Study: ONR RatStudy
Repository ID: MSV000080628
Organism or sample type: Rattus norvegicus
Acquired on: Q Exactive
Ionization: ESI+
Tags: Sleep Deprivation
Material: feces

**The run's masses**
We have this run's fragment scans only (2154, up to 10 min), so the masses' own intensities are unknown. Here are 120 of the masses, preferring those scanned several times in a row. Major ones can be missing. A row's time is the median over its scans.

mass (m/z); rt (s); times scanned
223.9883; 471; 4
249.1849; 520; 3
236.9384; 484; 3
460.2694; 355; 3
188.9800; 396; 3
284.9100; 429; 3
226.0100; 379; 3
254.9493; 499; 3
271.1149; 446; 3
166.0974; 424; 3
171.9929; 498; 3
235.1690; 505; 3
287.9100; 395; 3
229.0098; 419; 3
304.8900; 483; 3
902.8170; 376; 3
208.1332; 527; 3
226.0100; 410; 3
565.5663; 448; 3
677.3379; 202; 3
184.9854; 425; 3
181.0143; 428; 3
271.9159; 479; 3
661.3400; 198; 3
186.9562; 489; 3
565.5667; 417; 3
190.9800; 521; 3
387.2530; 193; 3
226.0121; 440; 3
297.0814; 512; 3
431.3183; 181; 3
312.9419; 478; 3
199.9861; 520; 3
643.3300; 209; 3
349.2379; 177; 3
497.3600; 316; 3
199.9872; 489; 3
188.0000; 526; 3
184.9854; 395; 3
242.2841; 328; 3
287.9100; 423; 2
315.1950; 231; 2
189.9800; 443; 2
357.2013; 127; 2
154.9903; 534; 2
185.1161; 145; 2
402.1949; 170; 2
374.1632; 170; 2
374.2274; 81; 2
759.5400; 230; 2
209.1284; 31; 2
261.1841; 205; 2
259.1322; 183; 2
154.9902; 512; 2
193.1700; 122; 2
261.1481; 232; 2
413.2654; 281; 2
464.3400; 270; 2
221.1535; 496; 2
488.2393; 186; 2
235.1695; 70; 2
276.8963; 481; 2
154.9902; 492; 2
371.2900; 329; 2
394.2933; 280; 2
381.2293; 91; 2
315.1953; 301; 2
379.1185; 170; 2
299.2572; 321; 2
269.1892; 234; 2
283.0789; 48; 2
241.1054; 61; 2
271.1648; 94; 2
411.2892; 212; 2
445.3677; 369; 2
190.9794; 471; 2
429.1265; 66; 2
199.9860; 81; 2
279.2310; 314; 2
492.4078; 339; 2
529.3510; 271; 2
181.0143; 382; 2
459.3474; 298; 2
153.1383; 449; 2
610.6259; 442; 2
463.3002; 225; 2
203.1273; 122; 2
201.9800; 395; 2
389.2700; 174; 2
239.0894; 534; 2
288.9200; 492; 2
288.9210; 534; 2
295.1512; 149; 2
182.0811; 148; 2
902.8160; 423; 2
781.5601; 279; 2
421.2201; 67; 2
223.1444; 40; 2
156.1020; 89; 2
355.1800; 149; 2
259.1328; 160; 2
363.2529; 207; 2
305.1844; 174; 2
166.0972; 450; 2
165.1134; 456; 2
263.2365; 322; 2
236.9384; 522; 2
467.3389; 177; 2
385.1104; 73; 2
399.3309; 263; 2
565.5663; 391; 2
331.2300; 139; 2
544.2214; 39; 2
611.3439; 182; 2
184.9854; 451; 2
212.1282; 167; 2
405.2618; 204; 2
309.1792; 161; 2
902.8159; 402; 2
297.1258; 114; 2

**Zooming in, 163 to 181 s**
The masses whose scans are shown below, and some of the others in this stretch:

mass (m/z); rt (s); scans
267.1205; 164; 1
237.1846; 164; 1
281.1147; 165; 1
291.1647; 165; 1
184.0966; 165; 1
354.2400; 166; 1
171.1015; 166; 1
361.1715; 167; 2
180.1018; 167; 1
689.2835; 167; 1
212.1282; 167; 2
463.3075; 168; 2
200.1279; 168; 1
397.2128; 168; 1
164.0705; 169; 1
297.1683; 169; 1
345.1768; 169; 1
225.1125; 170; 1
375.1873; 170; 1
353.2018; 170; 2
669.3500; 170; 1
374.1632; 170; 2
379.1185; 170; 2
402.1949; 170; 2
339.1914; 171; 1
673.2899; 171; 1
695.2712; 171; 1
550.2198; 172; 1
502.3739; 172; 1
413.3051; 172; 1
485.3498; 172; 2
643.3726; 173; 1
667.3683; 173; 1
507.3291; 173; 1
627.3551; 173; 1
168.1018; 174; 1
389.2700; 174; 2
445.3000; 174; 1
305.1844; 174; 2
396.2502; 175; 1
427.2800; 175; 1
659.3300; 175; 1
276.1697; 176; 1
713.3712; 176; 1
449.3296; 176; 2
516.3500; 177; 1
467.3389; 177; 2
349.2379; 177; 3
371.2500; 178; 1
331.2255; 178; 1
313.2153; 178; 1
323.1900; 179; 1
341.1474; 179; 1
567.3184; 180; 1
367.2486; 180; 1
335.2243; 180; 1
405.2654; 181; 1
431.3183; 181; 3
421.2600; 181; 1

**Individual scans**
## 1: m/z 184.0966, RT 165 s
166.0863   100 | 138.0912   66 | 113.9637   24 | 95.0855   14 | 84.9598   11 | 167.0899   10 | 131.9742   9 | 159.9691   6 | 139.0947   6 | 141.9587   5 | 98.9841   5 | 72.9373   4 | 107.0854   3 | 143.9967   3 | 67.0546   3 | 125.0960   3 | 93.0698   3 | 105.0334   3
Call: Ion C9H14NO3+, likely [M+H]+ of C9H13NO3; structure open.
Peak formulas, by exact mass:
- 166.0863 = C9H12NO2+ loss of H2O
- 138.0912 = C8H12NO+ loss of CH2O2
- 95.0855 = C7H11+ loss of C2H3NO3

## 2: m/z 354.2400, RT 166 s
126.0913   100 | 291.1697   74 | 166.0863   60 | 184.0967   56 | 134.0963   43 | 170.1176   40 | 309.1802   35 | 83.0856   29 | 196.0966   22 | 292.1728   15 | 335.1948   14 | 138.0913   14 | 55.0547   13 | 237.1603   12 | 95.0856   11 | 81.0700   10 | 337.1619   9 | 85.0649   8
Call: The ion is C18H32N3O4+.
Peak formulas, by exact mass:
- 309.1802 = C16H25N2O4+ loss of C2H7N
- 291.1697 = C16H23N2O3+
- 237.1603 = C13H21N2O2+ loss of C5H11NO2
- 196.0966 = C10H14NO3+ loss of C8H18N2O
- 184.0967 = C9H14NO3+ loss of C9H18N2O
- 170.1176 = C9H16NO2+ loss of C9H16N2O2
- 166.0863 = C9H12NO2+ loss of C9H20N2O2
- 138.0913 = C8H12NO+
- 134.0963 = C9H12N+
- 126.0913 = C7H12NO+
- 95.0856 = C7H11+
- 85.0649 = C5H9O+
- 83.0856 = C6H11+
- 81.0700 = C6H9+
- 55.0547 = C4H7+

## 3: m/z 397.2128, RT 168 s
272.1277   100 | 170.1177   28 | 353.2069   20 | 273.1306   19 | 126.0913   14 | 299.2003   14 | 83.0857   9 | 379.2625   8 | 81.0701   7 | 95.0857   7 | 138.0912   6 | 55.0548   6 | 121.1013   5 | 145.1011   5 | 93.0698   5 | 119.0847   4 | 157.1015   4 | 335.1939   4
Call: Tentative composition C23H29N2O4+. This scan alone may not settle the call.
Peak formulas, by exact mass:
- 299.2003 = C20H27O2+ loss of C3H2N2O2
- 272.1277 = C16H18NO3+ loss of C7H11NO
- 170.1177 = C9H16NO2+
- 157.1015 = C12H13+
- 145.1011 = C11H13+
- 138.0912 = C8H12NO+
- 126.0913 = C7H12NO+
- 119.0847 = C9H11+
- 95.0857 = C7H11+
- 93.0698 = C7H9+
- 83.0857 = C6H11+
- 81.0701 = C6H9+
- 55.0548 = C4H7+

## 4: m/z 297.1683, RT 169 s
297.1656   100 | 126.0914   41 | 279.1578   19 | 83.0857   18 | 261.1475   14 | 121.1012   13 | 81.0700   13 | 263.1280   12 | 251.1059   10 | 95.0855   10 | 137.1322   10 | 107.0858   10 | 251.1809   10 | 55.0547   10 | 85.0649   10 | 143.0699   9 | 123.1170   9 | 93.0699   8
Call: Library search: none. Formula: undetermined. Precursor loses H2O to 279.1578, 2 H2O to 261.1475. Fragments with one fitting formula: 137.1322 C10H17+, 123.1170 C9H15+, 107.0858 C8H11+, 95.0855 C7H11+, 93.0699 C7H9+, 83.0857 C6H11+, 81.0700 C6H9+, 55.0547 C4H7+.

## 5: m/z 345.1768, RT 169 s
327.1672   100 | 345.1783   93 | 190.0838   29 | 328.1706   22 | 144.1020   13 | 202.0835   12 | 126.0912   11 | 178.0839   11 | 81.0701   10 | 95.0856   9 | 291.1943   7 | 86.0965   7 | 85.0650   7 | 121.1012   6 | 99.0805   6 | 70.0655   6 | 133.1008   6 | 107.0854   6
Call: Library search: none. Ranked ion formulas (unconfirmed): C14H25N4O6+, score 0.63. The first would be C14H24N4O6 as [M+H]+. Assuming C14H25N4O6+: fragments: 327.1672 C14H23N4O5+, 144.1020 C7H14NO2+, 126.0912 C7H12NO+, 107.0854 C8H11+, 99.0805 C6H11O+, 95.0856 C7H11+, 86.0965 C5H12N+, 85.0650 C5H9O+, 81.0701 C6H9+, 70.0655 C4H8N+. Precursor loses H2O to 327.1672.

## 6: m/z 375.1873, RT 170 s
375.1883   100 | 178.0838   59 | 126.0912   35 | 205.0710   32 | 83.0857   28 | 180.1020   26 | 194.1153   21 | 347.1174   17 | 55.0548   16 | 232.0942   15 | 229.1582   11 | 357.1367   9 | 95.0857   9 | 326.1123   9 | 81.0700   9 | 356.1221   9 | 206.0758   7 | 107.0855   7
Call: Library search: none. Formula: undetermined. Fragments with one fitting formula: 107.0855 C8H11+, 95.0857 C7H11+, 83.0857 C6H11+, 81.0700 C6H9+, 55.0548 C4H7+.

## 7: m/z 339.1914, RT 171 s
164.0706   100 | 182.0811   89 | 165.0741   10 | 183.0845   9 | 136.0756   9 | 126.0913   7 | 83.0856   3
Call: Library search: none. Ranked ion formulas (unconfirmed): C17H27N2O5+, score 0.69. Assuming C17H27N2O5+: fragment formulas: 182.0811 C9H12NO3+, 164.0706 C9H10NO2+, 136.0756 C8H10NO+, 126.0913 C7H12NO+.

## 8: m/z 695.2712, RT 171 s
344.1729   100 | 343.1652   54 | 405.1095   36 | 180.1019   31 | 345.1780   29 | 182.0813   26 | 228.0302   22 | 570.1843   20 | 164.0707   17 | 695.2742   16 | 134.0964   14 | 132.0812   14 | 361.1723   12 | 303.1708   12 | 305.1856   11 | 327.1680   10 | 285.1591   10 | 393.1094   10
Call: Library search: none. Formula: undetermined. Fragments with one fitting formula: 134.0964 C9H12N+, 132.0812 C9H10N+.

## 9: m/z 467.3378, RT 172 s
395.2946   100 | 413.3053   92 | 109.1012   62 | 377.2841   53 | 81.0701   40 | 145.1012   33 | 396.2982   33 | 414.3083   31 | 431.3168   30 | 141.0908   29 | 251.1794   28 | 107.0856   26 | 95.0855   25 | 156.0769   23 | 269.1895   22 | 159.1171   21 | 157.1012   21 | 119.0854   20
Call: Ion C27H47O6+, likely [M+H]+ of C27H46O6; structure open. Class: Steroids and steroid derivatives.
Peak formulas, by exact mass:
- 431.3168 = C27H43O4+ loss of 2 H2O
- 413.3053 = C27H41O3+ loss of 3 H2O
- 395.2946 = C27H39O2+
- 377.2841 = C27H37O+
- 251.1794 = C19H23+
- 159.1171 = C12H15+
- 157.1012 = C12H13+
- 145.1012 = C11H13+
- 141.0908 = C8H13O2+
- 119.0854 = C9H11+
- 109.1012 = C8H13+
- 107.0856 = C8H11+
- 95.0855 = C7H11+
- 81.0701 = C6H9+

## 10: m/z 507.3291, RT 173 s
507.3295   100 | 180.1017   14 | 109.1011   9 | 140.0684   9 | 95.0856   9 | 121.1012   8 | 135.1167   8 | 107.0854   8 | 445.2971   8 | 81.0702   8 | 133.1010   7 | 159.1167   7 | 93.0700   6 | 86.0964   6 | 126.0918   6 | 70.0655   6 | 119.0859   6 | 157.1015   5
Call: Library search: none. Formula: undetermined. Fragments with one fitting formula: 159.1167 C12H15+, 157.1015 C12H13+, 135.1167 C10H15+, 126.0918 C7H12NO+, 119.0859 C9H11+, 109.1011 C8H13+, 107.0854 C8H11+, 95.0856 C7H11+, 93.0700 C7H9+, 86.0964 C5H12N+, 81.0702 C6H9+, 70.0655 C4H8N+. Often a marker: 86.0964 (leucine or isoleucine immonium), 70.0655 (proline immonium); isomers are possible.

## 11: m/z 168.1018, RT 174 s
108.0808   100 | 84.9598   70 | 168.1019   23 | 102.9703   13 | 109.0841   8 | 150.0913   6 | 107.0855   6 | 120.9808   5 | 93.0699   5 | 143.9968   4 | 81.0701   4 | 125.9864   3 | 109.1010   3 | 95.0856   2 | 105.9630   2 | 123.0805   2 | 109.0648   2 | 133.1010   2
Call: Tentative composition C9H14NO2+.
Peak formulas, by exact mass:
- 168.1019 = C9H14NO2+ precursor
- 150.0913 = C9H12NO+ loss of H2O
- 108.0808 = C7H10N+ loss of C2H4O2
- 107.0855 = C8H11+ loss of CH3NO2
- 93.0699 = C7H9+ loss of C2H5NO2
- 81.0701 = C6H9+ loss of C3H5NO2

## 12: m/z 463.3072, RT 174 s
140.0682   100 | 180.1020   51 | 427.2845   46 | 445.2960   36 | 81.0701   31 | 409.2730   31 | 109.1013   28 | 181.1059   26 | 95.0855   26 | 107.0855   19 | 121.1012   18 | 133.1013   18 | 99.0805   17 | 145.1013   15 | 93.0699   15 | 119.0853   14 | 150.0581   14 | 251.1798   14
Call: The ion is C27H43O6+. This scan alone may not settle the call.
Peak formulas, by exact mass:
- 445.2960 = C27H41O5+ loss of H2O
- 427.2845 = C27H39O4+ loss of 2 H2O
- 409.2730 = C27H37O3+ loss of 3 H2O
- 251.1798 = C19H23+
- 181.1059 = C7H17O5+
- 145.1013 = C11H13+
- 119.0853 = C9H11+
- 109.1013 = C8H13+
- 107.0855 = C8H11+
- 99.0805 = C6H11O+
- 95.0855 = C7H11+
- 93.0699 = C7H9+
- 81.0701 = C6H9+

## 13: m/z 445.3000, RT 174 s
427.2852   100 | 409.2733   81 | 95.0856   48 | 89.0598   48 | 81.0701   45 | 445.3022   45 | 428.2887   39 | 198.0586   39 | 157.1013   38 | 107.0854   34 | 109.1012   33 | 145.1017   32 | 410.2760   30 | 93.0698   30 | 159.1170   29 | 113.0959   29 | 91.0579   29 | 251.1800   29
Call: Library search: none. Formula: undetermined. Fragments with one fitting formula: 159.1170 C12H15+, 157.1013 C12H13+, 145.1017 C11H13+, 109.1012 C8H13+, 107.0854 C8H11+, 95.0856 C7H11+, 93.0698 C7H9+, 89.0598 C4H9O2+, 81.0701 C6H9+. Often a marker: 89.0598 (polyethylene glycol unit); isomers are possible.

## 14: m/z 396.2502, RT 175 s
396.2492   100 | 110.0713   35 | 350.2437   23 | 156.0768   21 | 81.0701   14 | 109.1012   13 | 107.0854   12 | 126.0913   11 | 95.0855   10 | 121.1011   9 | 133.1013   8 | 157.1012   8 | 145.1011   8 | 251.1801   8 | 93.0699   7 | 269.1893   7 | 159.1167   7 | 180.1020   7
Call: Ion C20H34N3O5+, likely [M+H]+ of C20H33N3O5; structure open. Class: Carboxylic acids and derivatives.
Structure candidates for C20H33N3O5 [M+H]+, most likely first:
- O=C(O)CCCCCCCCCCCCC(=O)NC(Cc1cnc[nH]1)C(=O)O (in silico) (0.15)
- CCCCCCCCCCOC(=O)CCC(=O)NC(Cc1cnc[nH]1)C(=O)O (in silico) (0.03)
- none of these (0.82)
Peak formulas, by exact mass:
- 396.2492 = C20H34N3O5+ precursor
- 350.2437 = C19H32N3O3+ loss of CH2O2
- 269.1893 = C19H25O+
- 251.1801 = C19H23+
- 180.1020 = C10H14NO2+
- 159.1167 = C12H15+
- 157.1012 = C12H13+
- 156.0768 = C6H10N3O2+
- 145.1011 = C11H13+
- 126.0913 = C7H12NO+
- 110.0713 = C5H8N3+
- 109.1012 = C8H13+
- 107.0854 = C8H11+
- 95.0855 = C7H11+
- 93.0699 = C7H9+
- 81.0701 = C6H9+

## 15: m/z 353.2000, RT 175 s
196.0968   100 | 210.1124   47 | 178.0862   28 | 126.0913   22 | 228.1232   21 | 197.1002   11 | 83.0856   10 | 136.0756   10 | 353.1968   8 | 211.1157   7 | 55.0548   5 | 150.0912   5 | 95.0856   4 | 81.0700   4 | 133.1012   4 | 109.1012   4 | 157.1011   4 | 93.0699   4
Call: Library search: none. Formula: undetermined. Fragments with one fitting formula: 83.0856 C6H11+, 55.0548 C4H7+.

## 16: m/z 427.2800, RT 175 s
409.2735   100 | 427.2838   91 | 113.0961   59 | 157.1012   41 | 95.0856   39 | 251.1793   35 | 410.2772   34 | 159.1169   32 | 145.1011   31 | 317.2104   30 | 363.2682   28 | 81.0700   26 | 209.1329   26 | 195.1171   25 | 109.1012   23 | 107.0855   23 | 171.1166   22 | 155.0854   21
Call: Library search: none. Formula: undetermined. Fragments with one fitting formula: 171.1166 C13H15+, 159.1169 C12H15+, 157.1012 C12H13+, 155.0854 C12H11+, 145.1011 C11H13+, 109.1012 C8H13+, 107.0855 C8H11+, 95.0856 C7H11+, 81.0700 C6H9+.

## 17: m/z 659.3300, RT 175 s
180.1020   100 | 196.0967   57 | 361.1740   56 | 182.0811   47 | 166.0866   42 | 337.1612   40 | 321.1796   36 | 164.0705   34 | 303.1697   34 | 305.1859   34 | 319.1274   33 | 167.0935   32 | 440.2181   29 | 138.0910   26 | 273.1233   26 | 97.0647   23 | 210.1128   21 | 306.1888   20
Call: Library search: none. Formula: undetermined.

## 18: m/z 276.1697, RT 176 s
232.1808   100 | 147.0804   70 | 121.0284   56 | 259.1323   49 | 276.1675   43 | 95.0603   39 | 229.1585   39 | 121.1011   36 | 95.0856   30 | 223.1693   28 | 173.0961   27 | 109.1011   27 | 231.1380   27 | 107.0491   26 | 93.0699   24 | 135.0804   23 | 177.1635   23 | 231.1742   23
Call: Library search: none. Ranked ion formulas (unconfirmed): C15H22N3O2+, score 0.68. The first would be C15H21N3O2 as [M+H]+. Assuming C15H22N3O2+: assigned ions: 232.1808 C14H22N3+, 177.1635 C13H21+, 173.0961 C12H13O+, 147.0804 C10H11O+, 135.0804 C9H11O+, 121.0284 C7H5O2+, 109.1011 C8H13+, 107.0491 C7H7O+, 95.0856 C7H11+, 95.0603 C5H7N2+, 93.0699 C7H9+. Precursor loses CO2 to 232.1808.

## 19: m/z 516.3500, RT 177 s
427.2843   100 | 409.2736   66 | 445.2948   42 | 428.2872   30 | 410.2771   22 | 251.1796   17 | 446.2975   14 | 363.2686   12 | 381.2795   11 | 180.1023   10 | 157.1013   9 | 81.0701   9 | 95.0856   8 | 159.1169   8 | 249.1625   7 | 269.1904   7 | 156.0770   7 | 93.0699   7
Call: The ion is C27H50NO8+. Class: Steroids and steroid derivatives.
Peak formulas, by exact mass:
- 445.2948 = C27H41O5+
- 427.2843 = C27H39O4+
- 381.2795 = C26H37O2+
- 269.1904 = C19H25O+
- 251.1796 = C19H23+
- 249.1625 = C19H21+
- 180.1023 = C10H14NO2+
- 159.1169 = C12H15+
- 157.1013 = C12H13+
- 95.0856 = C7H11+
- 93.0699 = C7H9+
- 81.0701 = C6H9+

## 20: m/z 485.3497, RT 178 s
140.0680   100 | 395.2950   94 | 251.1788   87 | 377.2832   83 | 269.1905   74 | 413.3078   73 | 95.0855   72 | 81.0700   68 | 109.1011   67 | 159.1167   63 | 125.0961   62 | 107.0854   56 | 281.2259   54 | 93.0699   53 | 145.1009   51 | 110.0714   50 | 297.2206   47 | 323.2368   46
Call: Tentative composition C27H49O7+. This scan alone may not settle the call.
Peak formulas, by exact mass:
- 395.2950 = C27H39O2+
- 251.1788 = C19H23+
- 159.1167 = C12H15+
- 145.1009 = C11H13+
- 125.0961 = C8H13O+
- 109.1011 = C8H13+
- 107.0854 = C8H11+
- 95.0855 = C7H11+
- 93.0699 = C7H9+
- 81.0700 = C6H9+

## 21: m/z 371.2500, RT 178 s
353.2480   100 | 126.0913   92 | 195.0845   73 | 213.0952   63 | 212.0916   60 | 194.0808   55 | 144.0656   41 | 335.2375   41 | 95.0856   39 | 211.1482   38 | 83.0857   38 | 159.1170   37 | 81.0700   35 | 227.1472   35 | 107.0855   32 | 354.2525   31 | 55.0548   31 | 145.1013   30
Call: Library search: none. Formula: undetermined. Fragments with one fitting formula: 159.1170 C12H15+, 145.1013 C11H13+, 144.0656 C6H10NO3+, 107.0855 C8H11+, 95.0856 C7H11+, 83.0857 C6H11+, 81.0700 C6H9+, 55.0548 C4H7+.

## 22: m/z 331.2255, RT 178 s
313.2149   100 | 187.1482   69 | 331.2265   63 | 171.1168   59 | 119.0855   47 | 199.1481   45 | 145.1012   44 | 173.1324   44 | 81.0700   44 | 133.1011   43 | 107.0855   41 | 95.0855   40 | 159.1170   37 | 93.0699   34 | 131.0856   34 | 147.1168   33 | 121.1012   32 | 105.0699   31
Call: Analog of 9-acetyl-17-hydroxy-10,14-dimethyl-20-oxahexacyclo[11.9.0.0<2,10>.0<4,9>.0<14, 19>.0<19,21>]docosane (CC(=O)C12CCCCC1CC1C3CC4OC45CC(O)CCC5(C)C3CCC12C); mass difference -56.0626, -C4H8. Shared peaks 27, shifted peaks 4. Likely C21H30O3, observed as [M+H]+. The scaffold is a hypothesis.
Peak formulas, by exact mass:
- 331.2265 = C21H31O3+ precursor
- 313.2149 = C21H29O2+ loss of H2O
- 199.1481 = C15H19+ loss of C6H12O3
- 187.1482 = C14H19+ loss of C7H12O3
- 173.1324 = C13H17+ loss of C8H14O3
- 171.1168 = C13H15+ loss of C8H16O3
- 159.1170 = C12H15+ loss of C9H16O3
- 147.1168 = C11H15+ loss of C10H16O3
- 145.1012 = C11H13+ loss of C10H18O3
- 131.0856 = C10H11+
- 119.0855 = C9H11+
- 107.0855 = C8H11+
- 105.0699 = C8H9+
- 95.0855 = C7H11+
- 93.0699 = C7H9+
- 81.0700 = C6H9+

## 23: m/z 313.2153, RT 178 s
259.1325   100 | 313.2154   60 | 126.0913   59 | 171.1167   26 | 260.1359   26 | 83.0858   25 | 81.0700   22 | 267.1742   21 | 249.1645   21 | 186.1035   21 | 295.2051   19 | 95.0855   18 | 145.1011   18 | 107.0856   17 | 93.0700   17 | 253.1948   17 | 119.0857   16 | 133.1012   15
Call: Appears at about the same time as scan 22, and the two masses fit one molecule, C21H30O3, as [M+H]+ there and [M+H-H2O]+ here. So this ion is probably C21H29O2+.
Structure candidates for C21H30O3 [M+H-H2O]+, most likely first:
- Bezisterim, C#CC1(O)CCC2C3C(O)C=C4CC(O)CCC4(C)C3CCC21C (0.15)
- none of these (0.85)
Peak formulas, by exact mass:
- 313.2154 = C21H29O2+ precursor
- 295.2051 = C21H27O+ loss of H2O
- 267.1742 = C19H23O+ loss of C2H6O
- 253.1948 = C19H25+ loss of C2H4O2
- 249.1645 = C19H21+
- 186.1035 = C13H14O+•
- 171.1167 = C13H15+ loss of C8H14O2
- 145.1011 = C11H13+ loss of C10H16O2
- 119.0857 = C9H11+ loss of C12H18O2
- 107.0856 = C8H11+
- 95.0855 = C7H11+
- 93.0700 = C7H9+
- 83.0858 = C6H11+
- 81.0700 = C6H9+

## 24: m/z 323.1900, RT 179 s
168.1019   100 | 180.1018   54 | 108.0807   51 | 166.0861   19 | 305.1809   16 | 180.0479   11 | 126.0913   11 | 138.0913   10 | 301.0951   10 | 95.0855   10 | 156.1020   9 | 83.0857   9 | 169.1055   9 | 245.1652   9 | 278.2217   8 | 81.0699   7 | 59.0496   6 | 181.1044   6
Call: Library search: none. Formula: undetermined. Precursor loses H2O to 305.1809. Fragments with one fitting formula: 108.0807 C7H10N+, 95.0855 C7H11+, 83.0857 C6H11+, 81.0699 C6H9+, 59.0496 C3H7O+.

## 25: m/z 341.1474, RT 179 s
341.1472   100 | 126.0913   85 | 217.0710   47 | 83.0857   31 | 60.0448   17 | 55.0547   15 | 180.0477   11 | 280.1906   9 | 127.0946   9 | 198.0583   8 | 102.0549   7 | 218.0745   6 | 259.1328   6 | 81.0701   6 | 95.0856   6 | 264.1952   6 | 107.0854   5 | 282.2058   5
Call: Ion C17H22N2NaO4+, likely [M+Na]+ of C17H22N2O4; structure open. This ion alone may not settle the call.
Peak formulas, by exact mass:
- 341.1472 = C17H22N2NaO4+ precursor
- 259.1328 = C16H19O3+ loss of CH3N2NaO
- 217.0710 = C10H12NNaO3+•
- 126.0913 = C7H12NO+
- 107.0854 = C8H11+
- 102.0549 = C4H8NO2+
- 95.0856 = C7H11+
- 83.0857 = C6H11+
- 81.0701 = C6H9+
- 60.0448 = C2H6NO+
- 55.0547 = C4H7+

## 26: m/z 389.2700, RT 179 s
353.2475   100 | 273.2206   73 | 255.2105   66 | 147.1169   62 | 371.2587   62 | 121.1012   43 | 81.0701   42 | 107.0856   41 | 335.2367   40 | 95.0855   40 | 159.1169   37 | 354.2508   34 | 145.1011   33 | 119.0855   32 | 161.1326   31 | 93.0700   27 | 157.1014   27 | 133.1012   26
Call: Ion C24H37O4+, likely [M+H-2H2O]+ of C24H40O6; structure open. Class: Steroids and steroid derivatives.
Structure candidates, most likely first:
- 3beta,7alpha,12alpha-Trihydroxychol-5-en-24-oic Acid, CC(CCC(=O)O)C1CCC2C3C(O)C=C4CC(O)CCC4(C)C3CC(O)C12C as [M+H-H2O]+ (0.11)
- CC(CCC(=O)O)C1CCC2C3C(O)C(O)C4CC(O)CCC4(C)C3CC(O)C12C as [M+H-2H2O]+ (0.05)
- CC(CCC(=O)O)C1CCC2C3C(=O)C(O)C4CC(O)CCC4(C)C3CCC12C as [M+H-H2O]+ (0.04)
- none of these (0.80)
Peak formulas, by exact mass:
- 371.2587 = C24H35O3+ loss of H2O
- 353.2475 = C24H33O2+ loss of 2 H2O
- 335.2367 = C24H31O+ loss of 3 H2O
- 273.2206 = C19H29O+ loss of C5H8O3
- 255.2105 = C19H27+ loss of C5H10O4
- 161.1326 = C12H17+
- 159.1169 = C12H15+
- 157.1014 = C12H13+
- 147.1169 = C11H15+
- 145.1011 = C11H13+
- 119.0855 = C9H11+
- 107.0856 = C8H11+
- 95.0855 = C7H11+
- 93.0700 = C7H9+
- 81.0701 = C6H9+

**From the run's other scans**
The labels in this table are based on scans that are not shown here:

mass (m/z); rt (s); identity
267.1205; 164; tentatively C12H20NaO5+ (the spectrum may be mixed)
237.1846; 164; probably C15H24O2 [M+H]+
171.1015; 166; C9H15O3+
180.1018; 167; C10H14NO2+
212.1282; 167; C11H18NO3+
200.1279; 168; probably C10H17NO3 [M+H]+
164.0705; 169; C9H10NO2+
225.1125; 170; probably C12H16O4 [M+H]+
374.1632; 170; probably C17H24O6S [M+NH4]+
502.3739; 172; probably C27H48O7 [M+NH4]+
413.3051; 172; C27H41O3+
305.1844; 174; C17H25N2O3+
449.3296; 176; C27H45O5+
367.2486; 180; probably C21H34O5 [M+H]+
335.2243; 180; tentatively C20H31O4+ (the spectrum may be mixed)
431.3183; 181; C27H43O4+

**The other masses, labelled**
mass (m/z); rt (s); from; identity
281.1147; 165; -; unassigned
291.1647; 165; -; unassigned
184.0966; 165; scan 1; probably C9H13NO3 [M+H]+
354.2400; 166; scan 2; C18H32N3O4+
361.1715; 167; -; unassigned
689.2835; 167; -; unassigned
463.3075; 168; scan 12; probably C27H43O6+
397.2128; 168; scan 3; tentatively C23H29N2O4+
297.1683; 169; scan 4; unassigned
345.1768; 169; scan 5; unassigned
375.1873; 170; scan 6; unassigned
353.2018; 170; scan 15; unassigned
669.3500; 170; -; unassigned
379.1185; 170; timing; probably [M+Na]+ of the molecule that gives 374.1632 (C17H24O6S)
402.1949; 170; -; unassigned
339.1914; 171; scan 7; unassigned
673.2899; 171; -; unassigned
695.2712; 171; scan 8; unassigned
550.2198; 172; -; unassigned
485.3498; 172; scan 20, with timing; probably [M+H]+ of the molecule that gives 502.3739 (C27H48O7)
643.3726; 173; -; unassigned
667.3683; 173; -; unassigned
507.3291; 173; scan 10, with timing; probably [M+Na]+ of the molecule that gives 502.3739 (C27H48O7)
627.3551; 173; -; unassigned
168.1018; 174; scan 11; tentatively C9H14NO2+
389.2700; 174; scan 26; probably C24H40O6 [M+H-2H2O]+
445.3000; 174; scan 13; unassigned
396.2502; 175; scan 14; probably C20H33N3O5 [M+H]+
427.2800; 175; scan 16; unassigned
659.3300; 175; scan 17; unassigned
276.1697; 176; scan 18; unassigned
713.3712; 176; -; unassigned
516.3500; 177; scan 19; C27H50NO8+
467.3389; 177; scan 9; probably C27H46O6 [M+H]+
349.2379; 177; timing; probably [M+H-H2O]+ of the molecule that gives 367.2486 (C21H34O5)
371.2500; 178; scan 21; unassigned
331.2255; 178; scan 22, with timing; probably [M+H-2H2O]+ of the molecule that gives 367.2486 (C21H34O5)
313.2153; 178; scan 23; C21H29O2+
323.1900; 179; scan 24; unassigned
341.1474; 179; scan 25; probably C17H22N2O4 [M+Na]+
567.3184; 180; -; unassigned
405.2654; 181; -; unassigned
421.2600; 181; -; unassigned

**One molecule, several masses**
- At 170 s, 2 masses probably come from one molecule, C17H24O6S: 374.1632 [M+NH4]+ and 379.1185 [M+Na]+.
- At 172 s, 3 masses probably come from one molecule, C27H48O7: 502.3739 [M+NH4]+, 485.3498 [M+H]+ and 507.3291 [M+Na]+.
- At 180 s, 3 masses probably come from one molecule, C21H34O5: 367.2486 [M+H]+, 349.2379 [M+H-H2O]+ and 331.2255 [M+H-2H2O]+.